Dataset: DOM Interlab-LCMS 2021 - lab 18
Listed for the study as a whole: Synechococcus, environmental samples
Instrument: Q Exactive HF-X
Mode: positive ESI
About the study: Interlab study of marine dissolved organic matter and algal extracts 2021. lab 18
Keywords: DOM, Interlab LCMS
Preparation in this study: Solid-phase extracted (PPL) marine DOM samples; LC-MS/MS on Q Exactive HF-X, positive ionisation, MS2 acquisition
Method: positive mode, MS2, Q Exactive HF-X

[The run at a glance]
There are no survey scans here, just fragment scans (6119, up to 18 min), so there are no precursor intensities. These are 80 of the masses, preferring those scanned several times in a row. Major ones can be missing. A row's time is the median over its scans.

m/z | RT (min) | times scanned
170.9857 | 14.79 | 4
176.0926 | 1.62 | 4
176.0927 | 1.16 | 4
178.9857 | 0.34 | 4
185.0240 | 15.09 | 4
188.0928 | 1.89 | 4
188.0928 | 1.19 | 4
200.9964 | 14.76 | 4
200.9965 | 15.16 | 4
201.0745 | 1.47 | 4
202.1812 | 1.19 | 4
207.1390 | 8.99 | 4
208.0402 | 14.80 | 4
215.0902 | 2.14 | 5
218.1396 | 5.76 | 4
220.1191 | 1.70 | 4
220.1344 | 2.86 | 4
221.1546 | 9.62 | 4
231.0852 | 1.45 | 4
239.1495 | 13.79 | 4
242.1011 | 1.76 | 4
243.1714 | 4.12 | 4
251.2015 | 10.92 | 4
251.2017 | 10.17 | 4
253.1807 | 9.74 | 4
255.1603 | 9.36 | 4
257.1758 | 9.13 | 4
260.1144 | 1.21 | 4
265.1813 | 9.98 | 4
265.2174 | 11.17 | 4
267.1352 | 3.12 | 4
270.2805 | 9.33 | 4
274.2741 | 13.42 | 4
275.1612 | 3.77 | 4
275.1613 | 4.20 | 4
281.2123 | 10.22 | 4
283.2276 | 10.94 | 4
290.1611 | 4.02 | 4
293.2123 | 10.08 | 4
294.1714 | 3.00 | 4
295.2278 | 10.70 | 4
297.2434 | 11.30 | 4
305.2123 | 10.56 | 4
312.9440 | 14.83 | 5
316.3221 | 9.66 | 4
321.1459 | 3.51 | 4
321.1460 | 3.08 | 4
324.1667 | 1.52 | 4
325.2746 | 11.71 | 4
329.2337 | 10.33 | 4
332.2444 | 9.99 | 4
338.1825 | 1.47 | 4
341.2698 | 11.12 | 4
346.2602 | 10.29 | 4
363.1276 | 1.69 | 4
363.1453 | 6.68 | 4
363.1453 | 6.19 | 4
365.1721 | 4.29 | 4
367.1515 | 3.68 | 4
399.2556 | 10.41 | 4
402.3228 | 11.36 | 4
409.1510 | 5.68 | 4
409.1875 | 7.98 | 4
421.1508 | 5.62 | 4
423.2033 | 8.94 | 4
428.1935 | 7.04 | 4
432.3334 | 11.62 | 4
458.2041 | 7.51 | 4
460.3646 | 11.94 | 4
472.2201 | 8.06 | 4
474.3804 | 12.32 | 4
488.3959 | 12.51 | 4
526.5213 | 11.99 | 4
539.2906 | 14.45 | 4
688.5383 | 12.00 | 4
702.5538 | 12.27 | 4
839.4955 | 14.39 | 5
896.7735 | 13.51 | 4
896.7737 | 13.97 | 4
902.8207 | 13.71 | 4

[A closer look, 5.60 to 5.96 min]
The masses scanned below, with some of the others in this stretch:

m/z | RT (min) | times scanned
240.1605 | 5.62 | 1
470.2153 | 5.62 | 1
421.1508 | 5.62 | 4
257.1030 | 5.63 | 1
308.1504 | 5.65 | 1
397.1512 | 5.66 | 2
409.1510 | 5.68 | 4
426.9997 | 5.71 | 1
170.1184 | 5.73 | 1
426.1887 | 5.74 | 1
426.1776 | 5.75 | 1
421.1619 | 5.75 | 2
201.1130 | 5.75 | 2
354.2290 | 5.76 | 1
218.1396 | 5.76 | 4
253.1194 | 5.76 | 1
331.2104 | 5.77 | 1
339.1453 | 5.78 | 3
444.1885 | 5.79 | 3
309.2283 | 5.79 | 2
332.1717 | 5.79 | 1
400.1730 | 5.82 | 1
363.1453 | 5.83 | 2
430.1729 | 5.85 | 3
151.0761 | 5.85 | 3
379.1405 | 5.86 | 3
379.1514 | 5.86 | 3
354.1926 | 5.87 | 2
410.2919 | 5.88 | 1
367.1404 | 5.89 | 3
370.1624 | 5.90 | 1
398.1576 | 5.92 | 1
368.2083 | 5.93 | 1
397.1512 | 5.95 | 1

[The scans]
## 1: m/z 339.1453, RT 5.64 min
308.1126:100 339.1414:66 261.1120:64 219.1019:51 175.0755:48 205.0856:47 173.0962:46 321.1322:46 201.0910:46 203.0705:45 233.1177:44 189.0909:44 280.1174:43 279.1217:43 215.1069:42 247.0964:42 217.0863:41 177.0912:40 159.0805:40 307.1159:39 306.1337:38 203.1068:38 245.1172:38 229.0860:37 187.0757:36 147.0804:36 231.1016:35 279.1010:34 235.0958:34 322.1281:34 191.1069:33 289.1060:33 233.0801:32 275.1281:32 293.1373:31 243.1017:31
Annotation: Likely formula C17H22O7 ([M+H]+, ion C17H23O7+).
Peak assignments: 147.0804 C10H11O+; 159.0805 C11H11O+; 173.0962 C12H13O+; 175.0755 C11H11O2+; 177.0912 C11H13O2+; 187.0757 C12H11O2+; 189.0909 C12H13O2+; 191.1069 C12H15O2+; 201.0910 C13H13O2+; 203.0705 C12H11O3+; 203.1068 C13H15O2+; 205.0856 C12H13O3+; 215.1069 C14H15O2+; 217.0863 C13H13O3+; 219.1019 C13H15O3+; 229.0860 C14H13O3+; 231.1016 C14H15O3+; 233.0801 C13H13O4+; 233.1177 C14H17O3+; 235.0958 C13H15O4+; 243.1017 C15H15O3+; 245.1172 C15H17O3+; 247.0964 C14H15O4+; 261.1120 C15H17O4+; 275.1281 C16H19O4+; 321.1322 C17H21O6+; 339.1414 C17H23O7+ (precursor)

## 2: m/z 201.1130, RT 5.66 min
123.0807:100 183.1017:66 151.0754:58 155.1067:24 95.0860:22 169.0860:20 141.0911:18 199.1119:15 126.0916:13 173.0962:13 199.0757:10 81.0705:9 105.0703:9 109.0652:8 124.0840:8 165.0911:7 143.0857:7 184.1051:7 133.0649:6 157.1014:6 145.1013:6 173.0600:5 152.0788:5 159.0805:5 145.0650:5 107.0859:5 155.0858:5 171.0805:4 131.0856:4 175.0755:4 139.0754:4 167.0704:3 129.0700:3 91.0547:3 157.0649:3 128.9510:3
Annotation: Ion formula C10H17O4+; adduct and structure open.
Peak assignments: 81.0705 C6H9+; 95.0860 C7H11+; 105.0703 C8H9+; 107.0859 C8H11+; 109.0652 C7H9O+; 123.0807 C8H11O+; 133.0649 C9H9O+; 141.0911 C8H13O2+; 151.0754 C9H11O2+; 155.1067 C9H15O2+; 165.0911 C10H13O2+; 169.0860 C9H13O3+; 183.1017 C10H15O3+

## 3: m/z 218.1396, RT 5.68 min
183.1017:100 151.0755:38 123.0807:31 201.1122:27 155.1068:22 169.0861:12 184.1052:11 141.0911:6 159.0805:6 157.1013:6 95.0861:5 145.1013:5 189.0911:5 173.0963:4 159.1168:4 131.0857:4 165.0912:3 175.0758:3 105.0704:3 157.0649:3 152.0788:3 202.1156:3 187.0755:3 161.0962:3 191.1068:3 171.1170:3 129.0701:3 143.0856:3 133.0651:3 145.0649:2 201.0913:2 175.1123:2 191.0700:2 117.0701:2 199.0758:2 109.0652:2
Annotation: Ion formula C10H20NO4+; adduct and structure open.
Peak assignments: 95.0861 C7H11+; 123.0807 C8H11O+; 141.0911 C8H13O2+; 151.0755 C9H11O2+; 155.1068 C9H15O2+; 169.0861 C9H13O3+; 183.1017 C10H15O3+; 201.1122 C10H17O4+

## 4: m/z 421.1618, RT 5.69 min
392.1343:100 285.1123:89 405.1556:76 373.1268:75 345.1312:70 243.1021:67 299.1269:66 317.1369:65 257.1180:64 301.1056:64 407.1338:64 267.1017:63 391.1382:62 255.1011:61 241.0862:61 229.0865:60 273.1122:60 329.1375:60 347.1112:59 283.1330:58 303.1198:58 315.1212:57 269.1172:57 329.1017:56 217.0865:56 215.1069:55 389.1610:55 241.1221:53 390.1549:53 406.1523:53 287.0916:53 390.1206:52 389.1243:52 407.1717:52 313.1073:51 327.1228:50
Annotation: Reads as metal adduct ion.

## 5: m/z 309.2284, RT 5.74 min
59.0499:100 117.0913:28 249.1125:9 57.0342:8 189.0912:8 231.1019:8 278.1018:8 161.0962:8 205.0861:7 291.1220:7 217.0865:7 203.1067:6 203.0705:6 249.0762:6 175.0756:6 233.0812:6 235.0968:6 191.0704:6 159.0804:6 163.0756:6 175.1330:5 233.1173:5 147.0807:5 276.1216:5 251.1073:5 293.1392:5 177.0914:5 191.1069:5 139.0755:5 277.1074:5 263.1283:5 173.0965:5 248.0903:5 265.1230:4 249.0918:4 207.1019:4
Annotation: Tentatively PPG (5), CC(O)COC(C)COC(C)COC(C)COC(C)CO or a related isomer (C15H32O6, [M+H]+).
Peak assignments: 57.0342 C3H5O+; 59.0499 C3H7O+; 117.0913 C6H13O2+; 139.0755 C8H11O2+; 147.0807 C10H11O+; 161.0962 C11H13O+; 175.1330 C9H19O3+
Ranked candidates for C15H32O6 [M+H]+: PPG (5), CC(O)COC(C)COC(C)COC(C)COC(C)CO: 0.43; CC(O)COC(C)COCC(C)OCC(C)OCC(C)O: 0.14; not listed: 0.43

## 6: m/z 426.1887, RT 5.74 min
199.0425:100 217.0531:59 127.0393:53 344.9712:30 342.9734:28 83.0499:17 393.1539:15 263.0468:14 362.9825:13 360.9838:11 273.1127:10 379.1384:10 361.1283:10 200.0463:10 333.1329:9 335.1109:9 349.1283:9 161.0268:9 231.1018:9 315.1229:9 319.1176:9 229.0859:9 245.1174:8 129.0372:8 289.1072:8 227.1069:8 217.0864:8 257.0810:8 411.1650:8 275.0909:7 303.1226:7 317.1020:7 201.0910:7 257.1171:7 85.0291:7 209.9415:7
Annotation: By mass alone: 85.0291 C4H5O2+, 83.0499 C5H7O+. No formula scored well. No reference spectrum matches.

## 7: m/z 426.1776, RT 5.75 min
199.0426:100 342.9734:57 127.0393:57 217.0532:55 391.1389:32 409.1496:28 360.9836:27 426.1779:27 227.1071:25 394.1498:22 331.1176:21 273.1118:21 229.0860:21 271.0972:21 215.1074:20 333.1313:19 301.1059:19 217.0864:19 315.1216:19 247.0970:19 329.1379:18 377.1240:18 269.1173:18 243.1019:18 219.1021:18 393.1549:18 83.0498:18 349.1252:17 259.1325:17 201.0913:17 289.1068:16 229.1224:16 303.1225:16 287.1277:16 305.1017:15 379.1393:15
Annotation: Ion formula probably C20H28NO9+. A better scan would help confirm this.
Peak assignments: 83.0498 C5H7O+; 127.0393 C6H7O3+; 201.0913 C13H13O2+; 215.1074 C14H15O2+; 217.0864 C13H13O3+; 219.1021 C13H15O3+; 227.1071 C15H15O2+; 229.0860 C14H13O3+; 229.1224 C15H17O2+; 243.1019 C15H15O3+; 247.0970 C14H15O4+; 259.1325 C16H19O3+; 269.1173 C17H17O3+; 273.1118 C16H17O4+; 287.1277 C17H19O4+; 289.1068 C16H17O5+; 303.1225 C17H19O5+; 305.1017 C16H17O6+; 315.1216 C18H19O5+; 329.1379 C19H21O5+; 331.1176 C18H19O6+; 377.1240 C19H21O8+; 379.1393 C19H23O8+; 391.1389 C20H23O8+; 394.1498 C19H24NO8+; 409.1496 C20H25O9+; 426.1779 C20H28NO9+ (precursor)

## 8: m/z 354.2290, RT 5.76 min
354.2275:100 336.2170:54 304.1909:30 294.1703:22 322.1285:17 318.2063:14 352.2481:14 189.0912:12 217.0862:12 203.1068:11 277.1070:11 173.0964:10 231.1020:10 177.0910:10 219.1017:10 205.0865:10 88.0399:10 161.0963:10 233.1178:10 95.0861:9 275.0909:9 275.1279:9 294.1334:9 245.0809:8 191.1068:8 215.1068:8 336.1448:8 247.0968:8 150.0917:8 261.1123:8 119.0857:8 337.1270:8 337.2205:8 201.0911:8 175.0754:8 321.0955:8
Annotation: Ion formula probably C19H32NO5+.

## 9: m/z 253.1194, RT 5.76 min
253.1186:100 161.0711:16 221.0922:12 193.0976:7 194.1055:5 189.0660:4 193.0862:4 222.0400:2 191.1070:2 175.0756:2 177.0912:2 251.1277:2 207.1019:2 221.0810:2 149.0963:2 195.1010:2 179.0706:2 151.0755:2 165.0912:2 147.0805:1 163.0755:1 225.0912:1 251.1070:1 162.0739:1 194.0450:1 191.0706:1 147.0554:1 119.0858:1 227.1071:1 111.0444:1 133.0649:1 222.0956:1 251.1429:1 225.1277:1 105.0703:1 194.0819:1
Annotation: Likely formula C12H16N2O4 ([M+H]+, ion C12H17N2O4+).
Peak assignments: 105.0703 C8H9+; 111.0444 C6H7O2+; 119.0858 C9H11+; 133.0649 C9H9O+; 147.0554 C8H7N2O+; 147.0805 C10H11O+; 149.0963 C10H13O+; 151.0755 C9H11O2+; 161.0711 C9H9N2O+; 165.0912 C10H13O2+; 175.0756 C11H11O2+; 177.0912 C11H13O2+; 179.0706 C10H11O3+; 189.0660 C10H9N2O2+; 193.0862 C11H13O3+; 193.0976 C10H13N2O2+; 194.0450 C9H8NO4+; 194.0819 C10H12NO3+; 194.1055 C10H14N2O2+•; 195.1010 C11H15O3+; 221.0922 C11H13N2O3+; 253.1186 C12H17N2O4+ (precursor)
Ranked candidates for C12H16N2O4 [M+H]+: methyl 3-[5-(3-methoxy-3-oxopropyl)pyrazin-2-yl]propanoate, COC(=O)CCc1cnc(CCC(=O)OC)cn1: 0.10; not listed: 0.90

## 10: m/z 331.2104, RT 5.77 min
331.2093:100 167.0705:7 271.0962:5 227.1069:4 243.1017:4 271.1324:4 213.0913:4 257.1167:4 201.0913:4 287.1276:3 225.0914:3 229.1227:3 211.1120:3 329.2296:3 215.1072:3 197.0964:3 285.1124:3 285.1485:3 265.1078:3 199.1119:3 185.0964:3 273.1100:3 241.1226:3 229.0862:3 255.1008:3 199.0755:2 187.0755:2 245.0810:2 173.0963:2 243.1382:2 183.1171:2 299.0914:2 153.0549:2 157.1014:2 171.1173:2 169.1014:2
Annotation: Appears at about the same time as scan 5, and the two masses fit one molecule, C15H32O6, as [M+H]+ there and [M+Na]+ here. So this ion is probably C15H32NaO6+.

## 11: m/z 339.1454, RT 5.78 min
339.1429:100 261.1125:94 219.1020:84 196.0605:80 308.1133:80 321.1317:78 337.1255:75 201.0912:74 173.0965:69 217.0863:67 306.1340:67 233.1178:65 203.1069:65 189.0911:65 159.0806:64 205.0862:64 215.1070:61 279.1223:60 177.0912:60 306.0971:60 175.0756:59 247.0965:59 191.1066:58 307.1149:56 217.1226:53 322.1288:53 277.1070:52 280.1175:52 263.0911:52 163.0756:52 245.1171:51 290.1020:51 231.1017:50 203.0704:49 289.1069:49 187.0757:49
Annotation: Likely formula C17H22O7 ([M+H]+, ion C17H23O7+).
Peak assignments: 159.0806 C11H11O+; 163.0756 C10H11O2+; 173.0965 C12H13O+; 175.0756 C11H11O2+; 177.0912 C11H13O2+; 187.0757 C12H11O2+; 189.0911 C12H13O2+; 191.1066 C12H15O2+; 201.0912 C13H13O2+; 203.0704 C12H11O3+; 203.1069 C13H15O2+; 205.0862 C12H13O3+; 215.1070 C14H15O2+; 217.0863 C13H13O3+; 217.1226 C14H17O2+; 219.1020 C13H15O3+; 231.1017 C14H15O3+; 233.1178 C14H17O3+; 245.1171 C15H17O3+; 247.0965 C14H15O4+; 261.1125 C15H17O4+; 263.0911 C14H15O5+; 277.1070 C15H17O5+; 279.1223 C15H19O5+; 289.1069 C16H17O5+; 339.1429 C17H23O7+ (precursor)

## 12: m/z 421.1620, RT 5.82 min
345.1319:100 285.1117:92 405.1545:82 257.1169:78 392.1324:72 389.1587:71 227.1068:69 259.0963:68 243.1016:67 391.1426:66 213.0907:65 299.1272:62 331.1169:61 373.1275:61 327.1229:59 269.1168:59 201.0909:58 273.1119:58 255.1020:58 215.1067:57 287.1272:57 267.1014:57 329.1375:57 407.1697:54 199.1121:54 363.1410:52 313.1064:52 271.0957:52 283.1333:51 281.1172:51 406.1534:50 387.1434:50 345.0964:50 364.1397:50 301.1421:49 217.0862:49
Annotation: Reads as metal adduct ion.

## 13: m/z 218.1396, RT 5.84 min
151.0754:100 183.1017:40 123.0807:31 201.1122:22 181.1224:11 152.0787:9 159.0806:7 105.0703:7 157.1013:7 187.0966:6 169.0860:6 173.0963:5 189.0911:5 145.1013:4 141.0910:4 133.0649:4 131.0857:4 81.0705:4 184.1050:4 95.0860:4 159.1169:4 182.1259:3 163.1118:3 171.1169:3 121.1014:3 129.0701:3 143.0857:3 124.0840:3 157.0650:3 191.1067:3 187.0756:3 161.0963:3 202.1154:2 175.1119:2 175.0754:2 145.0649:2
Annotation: Likely formula C10H16O4 ([M+NH4]+, ion C10H20NO4+).
Peak assignments: 105.0703 C8H9+; 123.0807 C8H11O+; 133.0649 C9H9O+; 141.0910 C8H13O2+; 151.0754 C9H11O2+; 169.0860 C9H13O3+; 183.1017 C10H15O3+; 187.0966 C9H15O4+; 201.1122 C10H17O4+
Ranked candidates for C10H16O4 [M+NH4]+: methyl 5-(5-oxooxolan-2-yl)pentanoate, COC(=O)CCCCC1CCC(=O)O1: 0.10; not listed: 0.90

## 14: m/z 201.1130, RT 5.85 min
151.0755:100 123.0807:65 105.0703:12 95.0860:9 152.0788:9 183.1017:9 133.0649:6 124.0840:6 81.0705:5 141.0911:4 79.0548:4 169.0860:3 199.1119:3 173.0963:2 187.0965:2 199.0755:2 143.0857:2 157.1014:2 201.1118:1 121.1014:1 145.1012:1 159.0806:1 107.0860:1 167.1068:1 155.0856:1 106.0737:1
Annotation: Elutes with scan 13, and the two masses fit one molecule, C10H16O4, as [M+NH4]+ there and [M+H]+ here. The ion is then C10H17O4+.
Peak assignments: 81.0705 C6H9+; 95.0860 C7H11+; 105.0703 C8H9+; 123.0807 C8H11O+; 133.0649 C9H9O+; 141.0911 C8H13O2+; 151.0755 C9H11O2+; 183.1017 C10H15O3+; 201.1118 C10H17O4+ (precursor)

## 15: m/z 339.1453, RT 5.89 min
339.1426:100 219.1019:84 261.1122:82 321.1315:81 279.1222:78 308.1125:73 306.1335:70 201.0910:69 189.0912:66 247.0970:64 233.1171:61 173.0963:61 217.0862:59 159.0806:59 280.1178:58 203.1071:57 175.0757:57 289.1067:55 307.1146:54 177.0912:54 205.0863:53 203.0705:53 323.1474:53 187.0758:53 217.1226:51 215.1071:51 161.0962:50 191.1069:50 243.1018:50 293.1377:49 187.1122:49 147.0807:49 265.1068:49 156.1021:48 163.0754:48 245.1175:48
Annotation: Likely formula C17H22O7 ([M+H]+, ion C17H23O7+).
Peak assignments: 147.0807 C10H11O+; 159.0806 C11H11O+; 161.0962 C11H13O+; 163.0754 C10H11O2+; 173.0963 C12H13O+; 175.0757 C11H11O2+; 177.0912 C11H13O2+; 187.0758 C12H11O2+; 187.1122 C13H15O+; 189.0912 C12H13O2+; 191.1069 C12H15O2+; 201.0910 C13H13O2+; 203.0705 C12H11O3+; 203.1071 C13H15O2+; 205.0863 C12H13O3+; 215.1071 C14H15O2+; 217.0862 C13H13O3+; 217.1226 C14H17O2+; 219.1019 C13H15O3+; 233.1171 C14H17O3+; 243.1018 C15H15O3+; 245.1175 C15H17O3+; 247.0970 C14H15O4+; 261.1122 C15H17O4+; 265.1068 C14H17O5+; 279.1222 C15H19O5+; 289.1067 C16H17O5+; 293.1377 C16H21O5+; 339.1426 C17H23O7+ (precursor)

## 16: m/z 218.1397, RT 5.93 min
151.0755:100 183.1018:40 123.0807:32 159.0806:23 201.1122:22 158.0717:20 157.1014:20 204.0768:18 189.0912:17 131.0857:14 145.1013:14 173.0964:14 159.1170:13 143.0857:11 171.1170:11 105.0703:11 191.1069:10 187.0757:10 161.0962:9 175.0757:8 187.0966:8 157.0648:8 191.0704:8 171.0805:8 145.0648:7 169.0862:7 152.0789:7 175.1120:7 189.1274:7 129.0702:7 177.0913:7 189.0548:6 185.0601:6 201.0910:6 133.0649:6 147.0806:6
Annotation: Ion formula C10H20NO4+; adduct and structure open. A better scan would help confirm this.
Peak assignments: 105.0703 C8H9+; 123.0807 C8H11O+; 129.0702 C10H9+; 133.0649 C9H9O+; 147.0806 C10H11O+; 151.0755 C9H11O2+; 169.0862 C9H13O3+; 183.1018 C10H15O3+; 187.0966 C9H15O4+; 201.1122 C10H17O4+

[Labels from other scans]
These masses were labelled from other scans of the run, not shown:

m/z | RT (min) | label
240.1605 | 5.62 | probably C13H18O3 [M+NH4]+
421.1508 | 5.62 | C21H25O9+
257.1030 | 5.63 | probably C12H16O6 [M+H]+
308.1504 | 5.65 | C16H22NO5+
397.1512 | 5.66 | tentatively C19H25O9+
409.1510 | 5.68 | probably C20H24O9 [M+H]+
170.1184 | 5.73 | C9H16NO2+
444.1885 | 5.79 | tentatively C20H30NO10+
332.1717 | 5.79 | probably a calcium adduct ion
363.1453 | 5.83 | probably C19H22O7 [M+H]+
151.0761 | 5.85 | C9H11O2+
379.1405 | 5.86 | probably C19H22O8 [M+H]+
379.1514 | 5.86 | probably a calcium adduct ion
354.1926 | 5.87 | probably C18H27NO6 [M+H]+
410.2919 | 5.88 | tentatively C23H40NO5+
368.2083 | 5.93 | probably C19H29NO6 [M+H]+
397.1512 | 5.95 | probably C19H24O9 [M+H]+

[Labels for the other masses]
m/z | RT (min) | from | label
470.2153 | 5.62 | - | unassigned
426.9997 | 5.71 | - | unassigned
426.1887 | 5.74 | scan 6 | unassigned
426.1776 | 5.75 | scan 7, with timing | probably [M+NH4]+ of the molecule that gives 409.1510 (C20H24O9)
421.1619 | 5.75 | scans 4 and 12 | probably a metal adduct ion
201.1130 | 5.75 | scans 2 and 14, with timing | probably [M+H]+ of the molecule that gives 218.1396 (C10H16O4)
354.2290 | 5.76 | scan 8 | tentatively C19H32NO5+
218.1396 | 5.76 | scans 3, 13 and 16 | probably C10H16O4 [M+NH4]+
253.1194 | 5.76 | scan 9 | probably C12H16N2O4 [M+H]+
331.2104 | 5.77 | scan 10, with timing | probably [M+Na]+ of the molecule that gives 309.2283 (tentatively PPG (5) or an isomer), usually a lab contaminant
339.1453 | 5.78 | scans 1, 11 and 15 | probably C17H22O7 [M+H]+
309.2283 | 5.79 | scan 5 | tentatively PPG (5) or an isomer, C15H32O6 [M+H]+, usually a lab contaminant
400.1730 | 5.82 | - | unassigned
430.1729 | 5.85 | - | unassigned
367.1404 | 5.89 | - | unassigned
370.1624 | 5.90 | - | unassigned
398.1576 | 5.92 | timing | probably [M+2Na-H]+ of the molecule that gives 354.1926 (C18H27NO6)

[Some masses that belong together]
- At 5.68 min, 2 masses probably come from one molecule, C20H24O9: 409.1510 [M+H]+ and 426.1776 [M+NH4]+.
- At 5.76 min, 2 masses probably come from one molecule, C10H16O4: 218.1396 [M+NH4]+ and 201.1130 [M+H]+.
- At 5.79 min, 2 masses probably come from one molecule, tentatively PPG (5) or an isomer (C15H32O6), usually a lab contaminant: 309.2283 [M+H]+ and 331.2104 [M+Na]+.
- At 5.87 min, 2 masses probably come from one molecule, C18H27NO6: 354.1926 [M+H]+ and 398.1576 [M+2Na-H]+.